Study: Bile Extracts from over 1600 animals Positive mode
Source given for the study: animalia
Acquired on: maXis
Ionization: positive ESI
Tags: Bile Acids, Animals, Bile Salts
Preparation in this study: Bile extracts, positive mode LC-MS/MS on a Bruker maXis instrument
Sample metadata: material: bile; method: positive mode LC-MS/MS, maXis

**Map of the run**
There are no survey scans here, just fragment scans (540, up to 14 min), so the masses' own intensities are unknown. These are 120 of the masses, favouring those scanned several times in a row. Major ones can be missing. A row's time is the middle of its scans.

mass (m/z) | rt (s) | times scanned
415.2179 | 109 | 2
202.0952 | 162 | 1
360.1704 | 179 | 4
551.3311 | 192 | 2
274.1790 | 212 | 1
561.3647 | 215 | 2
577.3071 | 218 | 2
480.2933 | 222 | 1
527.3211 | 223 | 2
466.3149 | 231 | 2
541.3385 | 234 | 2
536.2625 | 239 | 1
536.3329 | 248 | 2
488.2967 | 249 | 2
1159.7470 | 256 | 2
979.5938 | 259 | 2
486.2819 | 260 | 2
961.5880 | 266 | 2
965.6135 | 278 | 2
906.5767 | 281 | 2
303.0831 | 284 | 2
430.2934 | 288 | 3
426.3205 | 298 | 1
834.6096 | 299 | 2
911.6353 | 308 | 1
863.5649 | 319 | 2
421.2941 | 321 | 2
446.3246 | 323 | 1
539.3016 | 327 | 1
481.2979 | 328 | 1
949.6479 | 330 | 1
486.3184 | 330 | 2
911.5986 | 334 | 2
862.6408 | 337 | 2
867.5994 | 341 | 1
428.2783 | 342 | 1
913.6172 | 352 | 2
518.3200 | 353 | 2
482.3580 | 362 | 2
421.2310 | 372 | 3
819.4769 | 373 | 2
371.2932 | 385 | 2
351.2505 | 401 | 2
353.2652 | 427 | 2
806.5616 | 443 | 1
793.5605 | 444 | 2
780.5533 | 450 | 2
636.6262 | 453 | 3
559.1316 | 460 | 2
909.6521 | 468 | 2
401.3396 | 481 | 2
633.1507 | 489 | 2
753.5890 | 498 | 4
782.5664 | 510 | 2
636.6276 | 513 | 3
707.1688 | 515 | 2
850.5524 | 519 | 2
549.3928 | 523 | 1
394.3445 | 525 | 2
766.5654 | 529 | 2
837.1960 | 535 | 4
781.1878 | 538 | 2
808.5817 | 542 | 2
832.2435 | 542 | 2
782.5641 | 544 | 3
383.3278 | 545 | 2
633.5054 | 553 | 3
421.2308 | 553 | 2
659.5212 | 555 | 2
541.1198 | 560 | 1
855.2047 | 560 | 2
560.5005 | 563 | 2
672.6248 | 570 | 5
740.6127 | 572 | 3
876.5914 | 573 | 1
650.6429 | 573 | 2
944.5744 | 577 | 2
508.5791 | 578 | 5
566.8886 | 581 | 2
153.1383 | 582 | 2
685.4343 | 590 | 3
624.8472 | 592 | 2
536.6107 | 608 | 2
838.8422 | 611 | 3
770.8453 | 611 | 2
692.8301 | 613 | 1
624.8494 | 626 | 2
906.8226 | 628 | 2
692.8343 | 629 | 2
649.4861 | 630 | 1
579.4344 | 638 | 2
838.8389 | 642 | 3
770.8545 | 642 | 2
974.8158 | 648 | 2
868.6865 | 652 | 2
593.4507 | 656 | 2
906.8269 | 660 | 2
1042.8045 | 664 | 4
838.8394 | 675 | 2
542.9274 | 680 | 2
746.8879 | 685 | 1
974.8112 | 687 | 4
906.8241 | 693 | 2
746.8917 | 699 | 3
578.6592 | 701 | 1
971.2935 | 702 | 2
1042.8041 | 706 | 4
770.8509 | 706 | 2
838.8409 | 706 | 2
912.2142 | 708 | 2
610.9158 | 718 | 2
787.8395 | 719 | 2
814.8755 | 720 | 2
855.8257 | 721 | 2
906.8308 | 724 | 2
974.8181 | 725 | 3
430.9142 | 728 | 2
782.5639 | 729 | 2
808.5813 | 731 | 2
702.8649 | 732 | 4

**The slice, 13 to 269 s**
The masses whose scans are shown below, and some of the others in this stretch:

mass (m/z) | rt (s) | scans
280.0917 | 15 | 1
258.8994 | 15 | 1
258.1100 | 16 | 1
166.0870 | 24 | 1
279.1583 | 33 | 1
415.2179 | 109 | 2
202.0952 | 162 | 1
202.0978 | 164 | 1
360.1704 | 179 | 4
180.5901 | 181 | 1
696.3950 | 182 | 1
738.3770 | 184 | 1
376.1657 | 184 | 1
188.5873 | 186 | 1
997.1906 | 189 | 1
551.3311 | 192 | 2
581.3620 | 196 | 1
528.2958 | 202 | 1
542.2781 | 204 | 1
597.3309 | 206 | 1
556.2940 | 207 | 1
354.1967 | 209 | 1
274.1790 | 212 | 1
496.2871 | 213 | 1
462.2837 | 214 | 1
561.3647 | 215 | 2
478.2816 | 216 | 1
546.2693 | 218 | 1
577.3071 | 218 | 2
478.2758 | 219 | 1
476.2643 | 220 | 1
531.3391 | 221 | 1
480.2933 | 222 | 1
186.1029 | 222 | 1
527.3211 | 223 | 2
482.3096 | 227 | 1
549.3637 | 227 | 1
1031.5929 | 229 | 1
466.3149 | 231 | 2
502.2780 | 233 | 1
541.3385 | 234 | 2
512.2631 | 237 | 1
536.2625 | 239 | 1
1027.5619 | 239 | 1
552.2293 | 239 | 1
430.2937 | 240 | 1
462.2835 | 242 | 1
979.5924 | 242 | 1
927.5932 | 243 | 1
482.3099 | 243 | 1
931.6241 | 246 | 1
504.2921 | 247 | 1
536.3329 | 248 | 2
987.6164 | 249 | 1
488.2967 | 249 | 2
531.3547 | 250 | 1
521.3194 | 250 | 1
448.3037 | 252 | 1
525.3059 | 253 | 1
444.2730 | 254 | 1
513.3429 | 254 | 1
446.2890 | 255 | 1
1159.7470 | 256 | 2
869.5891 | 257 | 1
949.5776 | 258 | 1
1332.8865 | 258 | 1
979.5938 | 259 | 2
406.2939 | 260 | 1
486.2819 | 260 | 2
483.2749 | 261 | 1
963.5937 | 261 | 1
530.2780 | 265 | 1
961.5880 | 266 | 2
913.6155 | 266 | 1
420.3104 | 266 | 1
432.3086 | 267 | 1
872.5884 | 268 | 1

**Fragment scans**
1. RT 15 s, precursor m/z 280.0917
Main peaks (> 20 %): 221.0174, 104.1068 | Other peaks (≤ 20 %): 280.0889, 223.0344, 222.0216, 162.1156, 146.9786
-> Likely Glycero-3-phosphocholine, C[N+](C)(C)CCOP(=O)([O-])OCC(O)CO (C8H20NO6P, [M+Na]+). Confidence 0.76.
Ranked candidates for C8H20NO6P [M+Na]+:
- 76% Glycero-3-phosphocholine, C[N+](C)(C)CCOP(=O)([O-])OCC(O)CO
- 24% not listed
Assigned peaks:
- 104.1068 C5H14NO+ choline
- 221.0174 C5H11NaO6P+ (piece *CCOP(=O)([O-])OCC(O)CO)

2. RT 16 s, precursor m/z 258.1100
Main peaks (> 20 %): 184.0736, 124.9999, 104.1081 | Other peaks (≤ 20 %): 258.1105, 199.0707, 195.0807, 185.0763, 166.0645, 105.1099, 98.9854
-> Appears at about the same time as scan 1, and the two masses fit one molecule, C8H20NO6P, as [M+Na]+ there and [M+H]+ here. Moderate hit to Glycero-3-phosphocholine, C[N+](C)(C)CCOP(=O)([O-])OCC(O)CO; C8H20NO6P as [M+H]+. The formula is firmer than the structure. Class: Lipids and lipid-like molecules > Glycerophospholipids.
Assigned peaks:
- 98.9854 H4O4P+ (C8H17NO2 lost)
- 104.1081 C5H14NO+ (C3H7O5P lost)
- 124.9999 C2H6O4P+ (C6H15NO2 lost)
- 166.0645 C5H13NO3P+ (C3H8O3 lost)
- 184.0736 C5H15NO4P+ (C3H6O2 lost)
- 258.1105 C8H21NO6P+ (precursor)

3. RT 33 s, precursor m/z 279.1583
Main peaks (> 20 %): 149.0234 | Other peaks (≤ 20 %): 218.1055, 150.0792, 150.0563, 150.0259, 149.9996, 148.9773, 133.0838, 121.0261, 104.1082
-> C16H23O4+; most likely C16H22O4 as [M+H]+. No structure assigned. Confidence 0.82. Likely class: Benzene and substituted derivatives.
Ranked candidates for C16H22O4 [M+H]+:
- 28% Dibutyl phthalate, CCCCOC(=O)c1ccccc1C(=O)OCCCC
- 7% Diisobutyl phthalate, CC(C)COC(=O)c1ccccc1C(=O)OCC(C)C
- 65% not listed
Assigned peaks:
- 149.0234 C8H5O3+ (C8H18O lost)

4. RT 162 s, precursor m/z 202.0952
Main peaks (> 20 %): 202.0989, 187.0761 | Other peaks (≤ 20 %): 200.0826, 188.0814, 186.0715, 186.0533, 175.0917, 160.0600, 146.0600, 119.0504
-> Best ion formula, uncertain: C11H12N3O+. This scan alone may not settle the call. Confidence 0.78.
Assigned peaks:
- 119.0504 C8H7O+ (C3H5N3 lost)
- 146.0600 C9H8NO+ (C2H4N2 lost)
- 202.0989 C11H12N3O+ (precursor)

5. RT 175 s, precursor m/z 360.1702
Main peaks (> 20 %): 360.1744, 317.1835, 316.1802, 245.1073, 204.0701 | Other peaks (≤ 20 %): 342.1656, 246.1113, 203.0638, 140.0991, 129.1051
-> [M+H]+ of C19H22FN3O3; best candidate, uncertain: Enrofloxacin, CCN1CCN(c2cc3c(cc2F)c(=O)c(C(=O)O)cn3C2CC2)CC1. Confidence 0.56. Likely class: Quinolines and derivatives.
Ranked candidates for C19H22FN3O3 [M+H]+:
- 56% Enrofloxacin, CCN1CCN(c2cc3c(cc2F)c(=O)c(C(=O)O)cn3C2CC2)CC1
- 22% Grepafloxacin, Cc1c(F)c(N2CCNC(C)C2)cc2c1c(=O)c(C(=O)O)cn2C1CC1
- 4% CCN1CCN(c2cc3c(c(C(=O)O)c2F)c(=O)ccn3C2CC2)CC1
- 18% not listed
Assigned peaks:
- 203.0638 C11H8FN2O+ (C8H15NO2 lost)
- 316.1802 C18H23FN3O+ (CO2 lost)
- 360.1744 C19H23FN3O3+ (precursor)

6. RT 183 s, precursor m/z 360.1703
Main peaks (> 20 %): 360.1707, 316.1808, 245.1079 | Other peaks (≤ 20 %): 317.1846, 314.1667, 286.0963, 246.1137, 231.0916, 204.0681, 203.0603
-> [M+H]+ of C19H22FN3O3. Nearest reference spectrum Enrofloxacin, CCN1CCN(c2cc3c(cc2F)c(=O)c(C(=O)O)cn3C2CC2)CC1; the fit is partial, so an isomer is as likely.
Assigned peaks:
- 203.0603 C11H8FN2O+ (C8H15NO2 lost)
- 286.0963 C15H13FN3O2+ (C4H10O lost)
- 314.1667 C18H21FN3O+ (CH2O2 lost)
- 316.1808 C18H23FN3O+ (CO2 lost)
- 360.1707 C19H23FN3O3+ (precursor)

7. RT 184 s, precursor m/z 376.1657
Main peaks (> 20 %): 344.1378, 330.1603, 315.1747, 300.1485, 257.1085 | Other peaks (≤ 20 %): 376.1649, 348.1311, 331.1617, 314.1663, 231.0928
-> C19H23FN3O4+; most likely C19H22FN3O4 as [M+H]+. No structure assigned. Confidence 0.99. Likely class: Quinolines and derivatives.
Ranked candidates for C19H22FN3O4 [M+H]+:
- 38% CC[N+]1([O-])CCN(c2cc3c(cc2F)c(=O)c(C(=O)O)cn3C2CC2)CC1
- 4% CC1CCc2c(N3CC[N+](C)([O-])CC3)c(F)cc3c(=O)c(C(=O)O)cn1c23 (in silico)
- 58% not listed
Assigned peaks:
- 314.1663 C18H21FN3O+ (CH2O3 lost)
- 330.1603 C18H21FN3O2+ (CH2O2 lost)
- 344.1378 C18H19FN3O3+ (CH4O lost)
- 376.1649 C19H23FN3O4+ (precursor)

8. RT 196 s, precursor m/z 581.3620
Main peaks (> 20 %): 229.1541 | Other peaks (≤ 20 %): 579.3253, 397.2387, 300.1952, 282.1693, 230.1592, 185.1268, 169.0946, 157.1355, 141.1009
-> C28H49N6O7+; most likely C28H48N6O7 as [M+H]+. No structure assigned. Confidence 0.90. Likely class: Polypeptides. This scan alone may not settle the call.
Assigned peaks:
- 229.1541 C11H21N2O3+

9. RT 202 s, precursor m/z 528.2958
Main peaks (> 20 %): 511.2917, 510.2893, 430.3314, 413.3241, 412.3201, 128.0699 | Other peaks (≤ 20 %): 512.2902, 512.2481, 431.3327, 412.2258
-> C27H46NO7S+; most likely C27H45NO7S as [M+H]+. No structure assigned. Confidence 0.94.
Assigned peaks:
- 128.0699 C6H10NO2+
- 430.3314 C27H44NO3+ (H2O4S lost)
- 510.2893 C27H44NO6S+ (H2O lost)

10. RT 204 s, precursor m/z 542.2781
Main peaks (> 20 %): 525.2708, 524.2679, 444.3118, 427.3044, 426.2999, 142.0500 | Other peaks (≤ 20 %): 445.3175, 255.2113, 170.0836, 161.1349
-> C27H44NO8S+; most likely C27H43NO8S as [M+H]+. No structure assigned. Confidence 0.75. Likely class: Steroids and steroid derivatives.
Assigned peaks:
- 142.0500 C6H8NO3+
- 161.1349 C9H21S+
- 255.2113 C19H27+
- 444.3118 C27H42NO4+ (H2O4S lost)
- 524.2679 C27H42NO7S+ (H2O lost)

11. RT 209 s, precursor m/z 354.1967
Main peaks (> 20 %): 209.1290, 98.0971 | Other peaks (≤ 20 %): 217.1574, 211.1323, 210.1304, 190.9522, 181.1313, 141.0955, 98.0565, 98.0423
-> Best ion formula, uncertain: C15H29N3NaO5+. Another ion of the same compound would help confirm this. Confidence 0.68.
Assigned peaks:
- 98.0565 C3H9NNaO+
- 98.0971 C6H12N+
- 181.1313 C8H18N2NaO+ (C7H11NO4 lost)
- 217.1574 C13H22NaO+ (C2H7N3O4 lost)

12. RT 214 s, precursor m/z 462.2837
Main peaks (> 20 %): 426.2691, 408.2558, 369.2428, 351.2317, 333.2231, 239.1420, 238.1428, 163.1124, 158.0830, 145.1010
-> Best ion formula, uncertain: C26H40NO6+. Confidence 0.80. Likely class: Steroids and steroid derivatives.
Assigned peaks:
- 145.1010 C11H13+
- 158.0830 C7H12NO3+
- 163.1124 C11H15O+
- 238.1428 C13H20NO3+
- 239.1420 C17H19O+
- 333.2231 C24H29O+
- 351.2317 C24H31O2+
- 369.2428 C24H33O3+ (C2H7NO3 lost)
- 408.2558 C26H34NO3+ (3 H2O lost)
- 426.2691 C26H36NO4+ (2 H2O lost)

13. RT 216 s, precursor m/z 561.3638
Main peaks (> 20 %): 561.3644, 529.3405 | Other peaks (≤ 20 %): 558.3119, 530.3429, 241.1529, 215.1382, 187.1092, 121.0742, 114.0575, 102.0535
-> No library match. No confident formula. Mass differences fit CH4O to 529.3405. By mass alone: 102.0535 C4H8NO2+.

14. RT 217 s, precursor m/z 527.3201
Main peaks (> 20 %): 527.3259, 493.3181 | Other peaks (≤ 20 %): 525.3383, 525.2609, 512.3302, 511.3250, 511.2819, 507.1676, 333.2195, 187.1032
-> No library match. No confident formula.

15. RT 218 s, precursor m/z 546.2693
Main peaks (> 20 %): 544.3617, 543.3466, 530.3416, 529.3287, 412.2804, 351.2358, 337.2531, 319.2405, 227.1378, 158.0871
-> Best ion formula, uncertain: C26H44NO9S+. Confidence 0.52. Likely class: Steroids and steroid derivatives.
Ranked candidates for C26H43NO9S [M+H]+:
- 23% CC(CCC(=O)NCC(=O)O)C1CCC2C3C(OS(=O)(=O)O)CC4CC(O)CCC4(C)C3CC(O)C12C
- 6% CC(CCC(=O)NCC(=O)O)C1CCC2C3C(O)CC4CC(OS(=O)(=O)O)CCC4(C)C3CC(O)C12C
- 4% Cholane glycine derivative, CC(CCC(=O)NCC(=O)O)C1CCC2C3C(O)CC4CC(O)CCC4(C)C3CC(OS(=O)(=O)O)C12C
- 67% not listed
Assigned peaks:
- 319.2405 C24H31+

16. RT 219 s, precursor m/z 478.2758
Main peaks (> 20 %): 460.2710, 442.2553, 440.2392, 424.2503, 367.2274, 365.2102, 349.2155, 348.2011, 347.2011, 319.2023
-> Best ion formula, uncertain: C26H40NO7+. Confidence 0.51.
Assigned peaks:
- 347.2011 C24H27O2+
- 348.2011 C16H30NO7+ (C10H10 lost)
- 349.2155 C24H29O2+
- 365.2102 C24H29O3+
- 367.2274 C24H31O3+
- 424.2503 C26H34NO4+ (3 H2O lost)
- 442.2553 C26H36NO5+ (2 H2O lost)
- 460.2710 C26H38NO6+ (H2O lost)

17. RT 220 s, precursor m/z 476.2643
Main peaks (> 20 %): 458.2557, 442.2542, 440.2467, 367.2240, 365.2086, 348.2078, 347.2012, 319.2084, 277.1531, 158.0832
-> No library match. No confident formula. Mass differences fit H2O to 458.2557, 2 H2O to 440.2467.

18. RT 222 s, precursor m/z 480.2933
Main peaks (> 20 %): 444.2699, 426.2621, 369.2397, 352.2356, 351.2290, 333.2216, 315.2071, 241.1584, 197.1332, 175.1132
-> Best ion formula, uncertain: C26H42NO7+. Confidence 0.80.
Assigned peaks:
- 175.1132 C12H15O+
- 197.1332 C15H17+
- 241.1584 C17H21O+
- 333.2216 C24H29O+
- 351.2290 C24H31O2+
- 352.2356 C16H34NO7+ (C10H8 lost)
- 369.2397 C24H33O3+

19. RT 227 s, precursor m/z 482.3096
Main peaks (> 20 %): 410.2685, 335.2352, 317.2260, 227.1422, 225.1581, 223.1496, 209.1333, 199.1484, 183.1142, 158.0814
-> C26H44NO7+; most likely C26H43NO7 as [M+H]+. No structure assigned. Confidence 0.95. Likely class: Steroids and steroid derivatives.
Ranked candidates for C26H43NO7 [M+H]+:
- 6% CC(CCC(=O)NCC(=O)O)C1CCC2C3C(O)CC4C(O)C(O)CCC4(C)C3CC(O)C12C
- 5% CC(CCC(=O)NCC(=O)O)C1CCC2C3C(O)C(O)C4CC(O)CCC4(C)C3CC(O)C12C (in silico)
- 3% CC(CCC(=O)NCC(=O)O)C1CCC2C3C(O)CC4CC(O)CC(O)C4(C)C3CC(O)C12C (in silico)
- 86% not listed
Assigned peaks:
- 158.0814 C7H12NO3+
- 199.1484 C15H19+
- 209.1333 C16H17+
- 223.1496 C17H19+
- 227.1422 C16H19O+
- 317.2260 C24H29+
- 335.2352 C24H31O+
- 410.2685 C26H36NO3+

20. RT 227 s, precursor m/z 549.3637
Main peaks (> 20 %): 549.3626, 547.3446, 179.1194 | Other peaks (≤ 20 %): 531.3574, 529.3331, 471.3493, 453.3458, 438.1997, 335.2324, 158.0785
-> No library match. No confident formula. Mass differences fit H2O to 531.3574.

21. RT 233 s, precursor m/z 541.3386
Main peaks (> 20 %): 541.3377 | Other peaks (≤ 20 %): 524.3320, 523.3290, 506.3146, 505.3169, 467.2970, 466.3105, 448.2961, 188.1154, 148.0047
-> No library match. No confident formula. Mass differences fit H2O to 523.3290, 2 H2O to 505.3169, C2H5NO2 to 466.3105.

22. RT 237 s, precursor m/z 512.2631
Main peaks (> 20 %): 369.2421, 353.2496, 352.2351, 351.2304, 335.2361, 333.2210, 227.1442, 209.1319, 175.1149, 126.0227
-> The ion is C26H42NO7S+. Confidence 0.99. Likely class: Steroids and steroid derivatives.
Ranked candidates:
- 6% CC(CCC(=O)NCCS(=O)(=O)O)C1CCC2C3C(O)C(O)C4CC(=O)CCC4(C)C3CC(O)C12C as [M+H-H2O]+
- 5% CC(CCC(=O)NCCS(=O)(=O)O)C1CCC2C3C(=O)CC4CC(=O)CCC4(C)C3CC(O)C12C as [M+H]+ (in silico)
- 89% not listed
Assigned peaks:
- 126.0227 C2H8NO3S+
- 175.1149 C9H19OS+
- 209.1319 C16H17+
- 227.1442 C16H19O+
- 333.2210 C24H29O+
- 335.2361 C24H31O+
- 351.2304 C24H31O2+
- 369.2421 C24H33O3+

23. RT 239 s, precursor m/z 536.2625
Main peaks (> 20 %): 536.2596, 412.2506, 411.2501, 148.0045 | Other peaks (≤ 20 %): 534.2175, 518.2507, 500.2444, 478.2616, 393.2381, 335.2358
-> Tentatively CC(CCC(=O)NCCS(=O)(=O)O)C1CCC2C3C(O)CC4CC(O)CCC4(C)C3CC(=O)C12C or a related isomer (C26H43NO7S, [M+Na]+). Confidence 0.60. Likely class: Steroids and steroid derivatives.
Assigned peaks:
- 411.2501 C24H36NaO4+ (C2H7NO3S lost)
- 518.2507 C26H41NNaO6S+ (H2O lost)

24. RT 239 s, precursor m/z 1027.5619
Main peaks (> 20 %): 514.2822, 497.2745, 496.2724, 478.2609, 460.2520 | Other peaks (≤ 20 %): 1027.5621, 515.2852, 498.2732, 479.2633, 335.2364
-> Appears at about the same time as scan 23, and the two masses fit one molecule, C26H43NO7S, as [M+Na]+ there and [2M+H]+ here. That would make the ion C52H87N2O14S2+.

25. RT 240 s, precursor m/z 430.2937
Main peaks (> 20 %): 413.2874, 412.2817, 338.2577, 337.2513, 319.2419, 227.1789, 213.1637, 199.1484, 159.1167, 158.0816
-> The ion is C26H40NO4+. Confidence 1.00. Likely class: Steroids and steroid derivatives.
Assigned peaks:
- 158.0816 C7H12NO3+
- 159.1167 C12H15+
- 199.1484 C15H19+
- 213.1637 C16H21+
- 227.1789 C17H23+
- 319.2419 C24H31+
- 337.2513 C24H33O+ (C2H7NO3 lost)
- 412.2817 C26H38NO3+ (H2O lost)

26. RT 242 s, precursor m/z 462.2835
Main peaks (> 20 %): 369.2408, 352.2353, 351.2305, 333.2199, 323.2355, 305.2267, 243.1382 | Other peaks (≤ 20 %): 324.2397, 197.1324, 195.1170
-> The ion is C26H40NO6+. Confidence 0.96.
Assigned peaks:
- 195.1170 C15H15+
- 197.1324 C15H17+
- 243.1382 C16H19O2+
- 305.2267 C23H29+
- 323.2355 C23H31O+ (C3H9NO5 lost)
- 333.2199 C24H29O+
- 351.2305 C24H31O2+
- 369.2408 C24H33O3+ (C2H7NO3 lost)

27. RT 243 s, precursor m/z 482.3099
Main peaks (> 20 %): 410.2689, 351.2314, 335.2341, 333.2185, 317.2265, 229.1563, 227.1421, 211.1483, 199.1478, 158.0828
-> Best ion formula, uncertain: C26H44NO7+. Another ion of the same compound would help confirm this. Confidence 0.87.
Assigned peaks:
- 158.0828 C7H12NO3+
- 199.1478 C15H19+
- 211.1483 C16H19+
- 227.1421 C16H19O+
- 317.2265 C24H29+
- 333.2185 C24H29O+
- 335.2341 C24H31O+
- 351.2314 C24H31O2+
- 410.2689 C26H36NO3+

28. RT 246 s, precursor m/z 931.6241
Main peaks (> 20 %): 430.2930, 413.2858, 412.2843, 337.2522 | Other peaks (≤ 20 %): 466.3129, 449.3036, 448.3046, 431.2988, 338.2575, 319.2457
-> The ion is C52H87N2O12+. Confidence 1.00. Likely class: Steroids and steroid derivatives.
Assigned peaks:
- 412.2843 C26H38NO3+

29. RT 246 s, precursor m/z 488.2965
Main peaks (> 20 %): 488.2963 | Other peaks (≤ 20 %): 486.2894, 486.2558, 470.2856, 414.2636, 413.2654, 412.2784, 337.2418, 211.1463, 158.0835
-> Best ion formula, uncertain: C26H43NNaO6+. Confidence 0.54. Likely class: Steroids and steroid derivatives.
Assigned peaks:
- 413.2654 C24H38NaO4+ (C2H5NO2 lost)
- 470.2856 C26H41NNaO5+ (H2O lost)
- 488.2963 C26H43NNaO6+ (precursor)

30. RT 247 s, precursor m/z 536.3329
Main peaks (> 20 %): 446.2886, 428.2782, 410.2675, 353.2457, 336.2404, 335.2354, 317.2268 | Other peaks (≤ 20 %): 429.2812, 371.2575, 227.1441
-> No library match. Candidate ion formulas, none certain: C26H51NO8P+ 0.25.

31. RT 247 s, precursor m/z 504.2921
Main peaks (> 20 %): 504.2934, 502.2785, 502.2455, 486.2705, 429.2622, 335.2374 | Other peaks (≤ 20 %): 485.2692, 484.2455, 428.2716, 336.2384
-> Best ion formula, uncertain: C26H43NNaO7+. This scan alone may not settle the call. Confidence 0.73.
Assigned peaks:
- 336.2384 C16H34NO6+ (C10H9NaO lost)
- 429.2622 C24H38NaO5+ (C2H5NO2 lost)
- 504.2934 C26H43NNaO7+ (precursor)

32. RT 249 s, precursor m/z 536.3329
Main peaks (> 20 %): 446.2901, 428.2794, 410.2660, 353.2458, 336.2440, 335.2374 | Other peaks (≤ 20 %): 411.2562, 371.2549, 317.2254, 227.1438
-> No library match. Candidate ion formulas, none certain: C26H51NO8P+ 0.29; C33H46NO5+ 0.14.

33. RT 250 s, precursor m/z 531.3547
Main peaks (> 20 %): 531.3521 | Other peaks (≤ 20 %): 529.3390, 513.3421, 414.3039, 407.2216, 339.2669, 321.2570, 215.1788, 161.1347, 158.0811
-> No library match. Candidate ion formulas, none certain: C27H52N2O6P+ 0.09.

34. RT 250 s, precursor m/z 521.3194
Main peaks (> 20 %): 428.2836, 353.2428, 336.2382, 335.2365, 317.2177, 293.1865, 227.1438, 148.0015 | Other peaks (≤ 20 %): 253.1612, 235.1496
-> Best ion formula, uncertain: C28H45N2O7+. Confidence 0.54. Likely class: Steroids and steroid derivatives.
Assigned peaks:
- 227.1438 C16H19O+
- 235.1496 C18H19+
- 253.1612 C18H21O+
- 293.1865 C16H25N2O3+
- 335.2365 C19H31N2O3+ (C9H14O4 lost)
- 353.2428 C19H33N2O4+ (C9H12O3 lost)
- 428.2836 C26H38NO4+ (C2H7NO3 lost)

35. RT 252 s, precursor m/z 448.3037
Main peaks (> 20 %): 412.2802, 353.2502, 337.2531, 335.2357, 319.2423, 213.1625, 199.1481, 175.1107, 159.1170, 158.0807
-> [M+H-H2O]+ of C26H43NO6; probably glycocholic acid, CC(CCC(=O)NCC(=O)O)C1CCC2C3C(O)CC4CC(O)CCC4(C)C3CC(O)C12C or a near isomer. Confidence 0.83.
Assigned peaks:
- 158.0807 C7H12NO3+
- 159.1170 C12H15+
- 175.1107 C12H15O+
- 199.1481 C15H19+
- 213.1625 C16H21+
- 319.2423 C24H31+
- 335.2357 C24H31O+
- 337.2531 C24H33O+
- 353.2502 C24H33O2+

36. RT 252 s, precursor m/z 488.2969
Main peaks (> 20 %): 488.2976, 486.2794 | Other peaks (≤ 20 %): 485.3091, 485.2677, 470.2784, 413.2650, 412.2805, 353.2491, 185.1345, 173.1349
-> Best ion formula, uncertain: C26H43NNaO6+. This scan alone may not settle the call.

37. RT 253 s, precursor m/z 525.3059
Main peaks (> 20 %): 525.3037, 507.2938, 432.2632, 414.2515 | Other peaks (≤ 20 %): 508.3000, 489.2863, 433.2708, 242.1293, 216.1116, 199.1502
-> Best ion formula, uncertain: C28H45O9+. This scan alone may not settle the call. Confidence 0.82.
Assigned peaks:
- 199.1502 C15H19+
- 489.2863 C28H41O7+ (2 H2O lost)
- 507.2938 C28H43O8+ (H2O lost)
- 525.3037 C28H45O9+ (precursor)

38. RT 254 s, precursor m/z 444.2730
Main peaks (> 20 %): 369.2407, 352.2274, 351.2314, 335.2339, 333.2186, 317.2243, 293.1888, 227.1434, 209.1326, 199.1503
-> Best ion formula, uncertain: C26H38NO5+. Confidence 0.89.
Assigned peaks:
- 199.1503 C15H19+
- 209.1326 C16H17+
- 227.1434 C16H19O+
- 293.1888 C21H25O+ (C5H13NO4 lost)
- 317.2243 C24H29+
- 333.2186 C24H29O+
- 351.2314 C24H31O2+ (C2H7NO3 lost)
- 352.2274 C23H30NO2+ (C3H8O3 lost)
- 369.2407 C24H33O3+ (C2H5NO2 lost)

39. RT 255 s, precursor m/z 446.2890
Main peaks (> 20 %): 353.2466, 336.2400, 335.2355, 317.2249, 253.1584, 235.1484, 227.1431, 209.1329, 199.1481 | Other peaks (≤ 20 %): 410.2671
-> The ion is C26H40NO5+. Confidence 0.99. Likely class: Steroids and steroid derivatives.
Assigned peaks:
- 199.1481 C15H19+
- 209.1329 C16H17+
- 227.1431 C16H19O+
- 235.1484 C18H19+
- 253.1584 C18H21O+ (C8H19NO4 lost)
- 317.2249 C24H29+
- 335.2355 C24H31O+
- 353.2466 C24H33O2+ (C2H7NO3 lost)
- 410.2671 C26H36NO3+ (2 H2O lost)

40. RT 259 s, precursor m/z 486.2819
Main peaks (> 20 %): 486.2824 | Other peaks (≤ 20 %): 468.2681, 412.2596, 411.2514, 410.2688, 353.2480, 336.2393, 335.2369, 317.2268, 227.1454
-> C26H41NNaO6+; most likely C26H41NO6 as [M+Na]+. No structure assigned. Confidence 0.88. Likely class: Steroids and steroid derivatives.
Ranked candidates for C26H41NO6 [M+Na]+:
- 48% 7-oxo-glycodeoxycholate, CC(CCC(=O)NCC(=O)O)C1CCC2C3C(=O)CC4CC(O)CCC4(C)C3CC(O)C12C
- 52% not listed
Assigned peaks:
- 227.1454 C16H19O+
- 336.2393 C16H34NO6+ (C10H7Na lost)
- 411.2514 C24H36NaO4+ (C2H5NO2 lost)
- 468.2681 C26H39NNaO5+ (H2O lost)
- 486.2824 C26H41NNaO6+ (precursor)

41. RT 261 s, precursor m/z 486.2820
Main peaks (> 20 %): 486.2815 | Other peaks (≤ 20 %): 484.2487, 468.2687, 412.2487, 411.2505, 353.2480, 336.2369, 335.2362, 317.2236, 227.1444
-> C26H41NNaO6+; most likely C26H41NO6 as [M+Na]+. No structure assigned. Confidence 0.89. Likely class: Steroids and steroid derivatives.
Ranked candidates for C26H41NO6 [M+Na]+:
- 48% 7-oxo-glycodeoxycholate, CC(CCC(=O)NCC(=O)O)C1CCC2C3C(=O)CC4CC(O)CCC4(C)C3CC(O)C12C
- 52% not listed
Assigned peaks:
- 227.1444 C16H19O+
- 411.2505 C24H36NaO4+ (C2H5NO2 lost)
- 468.2687 C26H39NNaO5+ (H2O lost)
- 486.2815 C26H41NNaO6+ (precursor)

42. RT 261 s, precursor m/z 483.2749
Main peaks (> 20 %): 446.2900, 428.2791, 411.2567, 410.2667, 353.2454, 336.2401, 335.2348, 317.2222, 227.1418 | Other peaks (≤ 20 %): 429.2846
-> C26H43O6S+; most likely C26H46O8S as [M+H-2H2O]+. No structure assigned. This scan alone may not settle the call. Confidence 0.87.
Assigned peaks:
- 227.1418 C16H19O+
- 335.2348 C24H31O+
- 353.2454 C24H33O2+

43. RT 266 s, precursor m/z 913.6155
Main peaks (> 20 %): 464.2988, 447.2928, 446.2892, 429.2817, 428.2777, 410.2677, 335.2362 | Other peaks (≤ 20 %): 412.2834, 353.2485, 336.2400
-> Best ion formula, uncertain: C52H85N2O11+. This scan alone may not settle the call. Confidence 0.70.
Ranked candidates for C52H84N2O11 [M+H]+:
- 32% CC(CCC(=O)NCC(=O)OC1CCC2(C)C(C1)CC(O)C1C2CC(O)C2(C)C(C(C)CCC(=O)NCC(=O)O)CCC12)C1CCC2C3C(O)CC4CC(O)CCC4(C)C3CC(O)C12C
- 68% not listed
Assigned peaks:
- 353.2485 C24H33O2+
- 410.2677 C26H36NO3+
- 412.2834 C26H38NO3+

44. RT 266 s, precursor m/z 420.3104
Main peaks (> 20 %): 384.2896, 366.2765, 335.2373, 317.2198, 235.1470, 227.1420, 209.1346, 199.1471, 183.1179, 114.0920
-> Best ion formula, uncertain: C25H42NO4+. Confidence 0.80.
Assigned peaks:
- 114.0920 C6H12NO+
- 183.1179 C14H15+
- 199.1471 C15H19+
- 209.1346 C16H17+
- 227.1420 C16H19O+
- 335.2373 C24H31O+
- 384.2896 C25H38NO2+ (2 H2O lost)

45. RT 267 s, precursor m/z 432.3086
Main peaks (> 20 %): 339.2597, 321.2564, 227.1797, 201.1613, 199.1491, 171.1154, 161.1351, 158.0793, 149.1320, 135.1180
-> The ion is C26H42NO4+. Confidence 0.99.
Assigned peaks:
- 135.1180 C10H15+
- 149.1320 C11H17+
- 171.1154 C13H15+
- 199.1491 C15H19+
- 227.1797 C17H23+
- 321.2564 C24H33+

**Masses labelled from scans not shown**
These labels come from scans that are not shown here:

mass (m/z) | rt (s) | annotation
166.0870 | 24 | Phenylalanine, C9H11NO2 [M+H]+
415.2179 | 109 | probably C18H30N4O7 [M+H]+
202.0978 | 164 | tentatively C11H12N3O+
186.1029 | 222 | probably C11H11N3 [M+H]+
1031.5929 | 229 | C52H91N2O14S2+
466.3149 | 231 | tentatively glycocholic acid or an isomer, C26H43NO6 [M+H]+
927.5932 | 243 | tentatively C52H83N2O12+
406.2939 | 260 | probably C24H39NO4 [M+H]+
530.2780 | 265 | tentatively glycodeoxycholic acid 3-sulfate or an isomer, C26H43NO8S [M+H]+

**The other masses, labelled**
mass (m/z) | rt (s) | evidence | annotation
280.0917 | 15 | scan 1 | likely Glycero-3-phosphocholine, C8H20NO6P [M+Na]+
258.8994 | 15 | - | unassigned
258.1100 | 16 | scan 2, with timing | probably [M+H]+ of the molecule that gives 280.0917 (likely Glycero-3-phosphocholine)
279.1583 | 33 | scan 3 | probably C16H22O4 [M+H]+
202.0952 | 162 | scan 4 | tentatively C11H12N3O+
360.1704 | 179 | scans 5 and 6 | tentatively Enrofloxacin, C19H22FN3O3 [M+H]+
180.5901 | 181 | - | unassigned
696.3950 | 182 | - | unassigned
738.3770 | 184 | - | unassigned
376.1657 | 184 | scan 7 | probably C19H22FN3O4 [M+H]+
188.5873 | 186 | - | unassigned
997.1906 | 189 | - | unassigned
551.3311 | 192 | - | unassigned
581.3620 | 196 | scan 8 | probably C28H48N6O7 [M+H]+
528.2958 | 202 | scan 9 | probably C27H45NO7S [M+H]+
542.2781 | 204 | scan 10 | probably C27H43NO8S [M+H]+
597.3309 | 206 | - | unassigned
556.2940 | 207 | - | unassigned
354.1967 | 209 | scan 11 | tentatively C15H29N3NaO5+
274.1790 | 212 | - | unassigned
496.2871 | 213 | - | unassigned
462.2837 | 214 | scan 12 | tentatively C26H40NO6+
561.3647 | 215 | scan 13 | unassigned
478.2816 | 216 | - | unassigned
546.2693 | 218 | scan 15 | tentatively C26H44NO9S+
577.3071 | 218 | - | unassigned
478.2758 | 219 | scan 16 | tentatively C26H40NO7+
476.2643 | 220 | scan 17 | unassigned
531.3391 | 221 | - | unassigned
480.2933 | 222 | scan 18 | tentatively C26H42NO7+
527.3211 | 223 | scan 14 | unassigned
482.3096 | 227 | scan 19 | probably C26H43NO7 [M+H]+
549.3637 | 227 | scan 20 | unassigned
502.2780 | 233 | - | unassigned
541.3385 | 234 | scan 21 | unassigned
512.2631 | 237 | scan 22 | C26H42NO7S+
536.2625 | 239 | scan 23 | tentatively CC(CCC(=O)NCCS(=O)(=O)O)C1CCC2C3C(O)CC4CC(O)CCC4(C)C3CC(=O)C12C or an isomer, C26H43NO7S [M+Na]+
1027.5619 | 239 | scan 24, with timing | probably [2M+H]+ of the molecule that gives 536.2625 (C26H43NO7S)
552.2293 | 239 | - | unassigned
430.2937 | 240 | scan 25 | C26H40NO4+
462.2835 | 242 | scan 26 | C26H40NO6+
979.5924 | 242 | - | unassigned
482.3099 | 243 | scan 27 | tentatively C26H44NO7+
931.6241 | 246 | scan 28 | C52H87N2O12+
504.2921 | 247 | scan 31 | tentatively C26H43NNaO7+
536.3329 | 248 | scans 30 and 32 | unassigned
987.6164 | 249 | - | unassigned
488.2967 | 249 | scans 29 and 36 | tentatively C26H43NNaO6+
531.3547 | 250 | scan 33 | unassigned
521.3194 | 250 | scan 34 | tentatively C28H45N2O7+
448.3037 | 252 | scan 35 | likely glycocholic acid or an isomer, C26H43NO6 [M+H-H2O]+
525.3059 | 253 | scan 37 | tentatively C28H45O9+
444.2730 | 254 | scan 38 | tentatively C26H38NO5+
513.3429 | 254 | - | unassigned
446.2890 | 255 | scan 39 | C26H40NO5+
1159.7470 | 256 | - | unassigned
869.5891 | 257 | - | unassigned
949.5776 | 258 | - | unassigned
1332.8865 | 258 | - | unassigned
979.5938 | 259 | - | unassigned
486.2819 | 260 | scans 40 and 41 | probably C26H41NO6 [M+Na]+
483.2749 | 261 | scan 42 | probably C26H46O8S [M+H-2H2O]+
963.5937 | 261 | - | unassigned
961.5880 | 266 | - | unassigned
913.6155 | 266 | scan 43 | tentatively C52H85N2O11+
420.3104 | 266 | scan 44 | tentatively C25H42NO4+
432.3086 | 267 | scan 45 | C26H42NO4+
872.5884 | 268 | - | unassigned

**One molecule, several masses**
- At 15 s, 2 masses probably come from one molecule, likely Glycero-3-phosphocholine (C8H20NO6P): 280.0917 [M+Na]+ and 258.1100 [M+H]+.
- At 239 s, 2 masses probably come from one molecule, tentatively CC(CCC(=O)NCCS(=O)(=O)O)C1CCC2C3C(O)CC4CC(O)CCC4(C)C3CC(=O)C12C or an isomer (C26H43NO7S): 536.2625 [M+Na]+ and 1027.5619 [2M+H]+.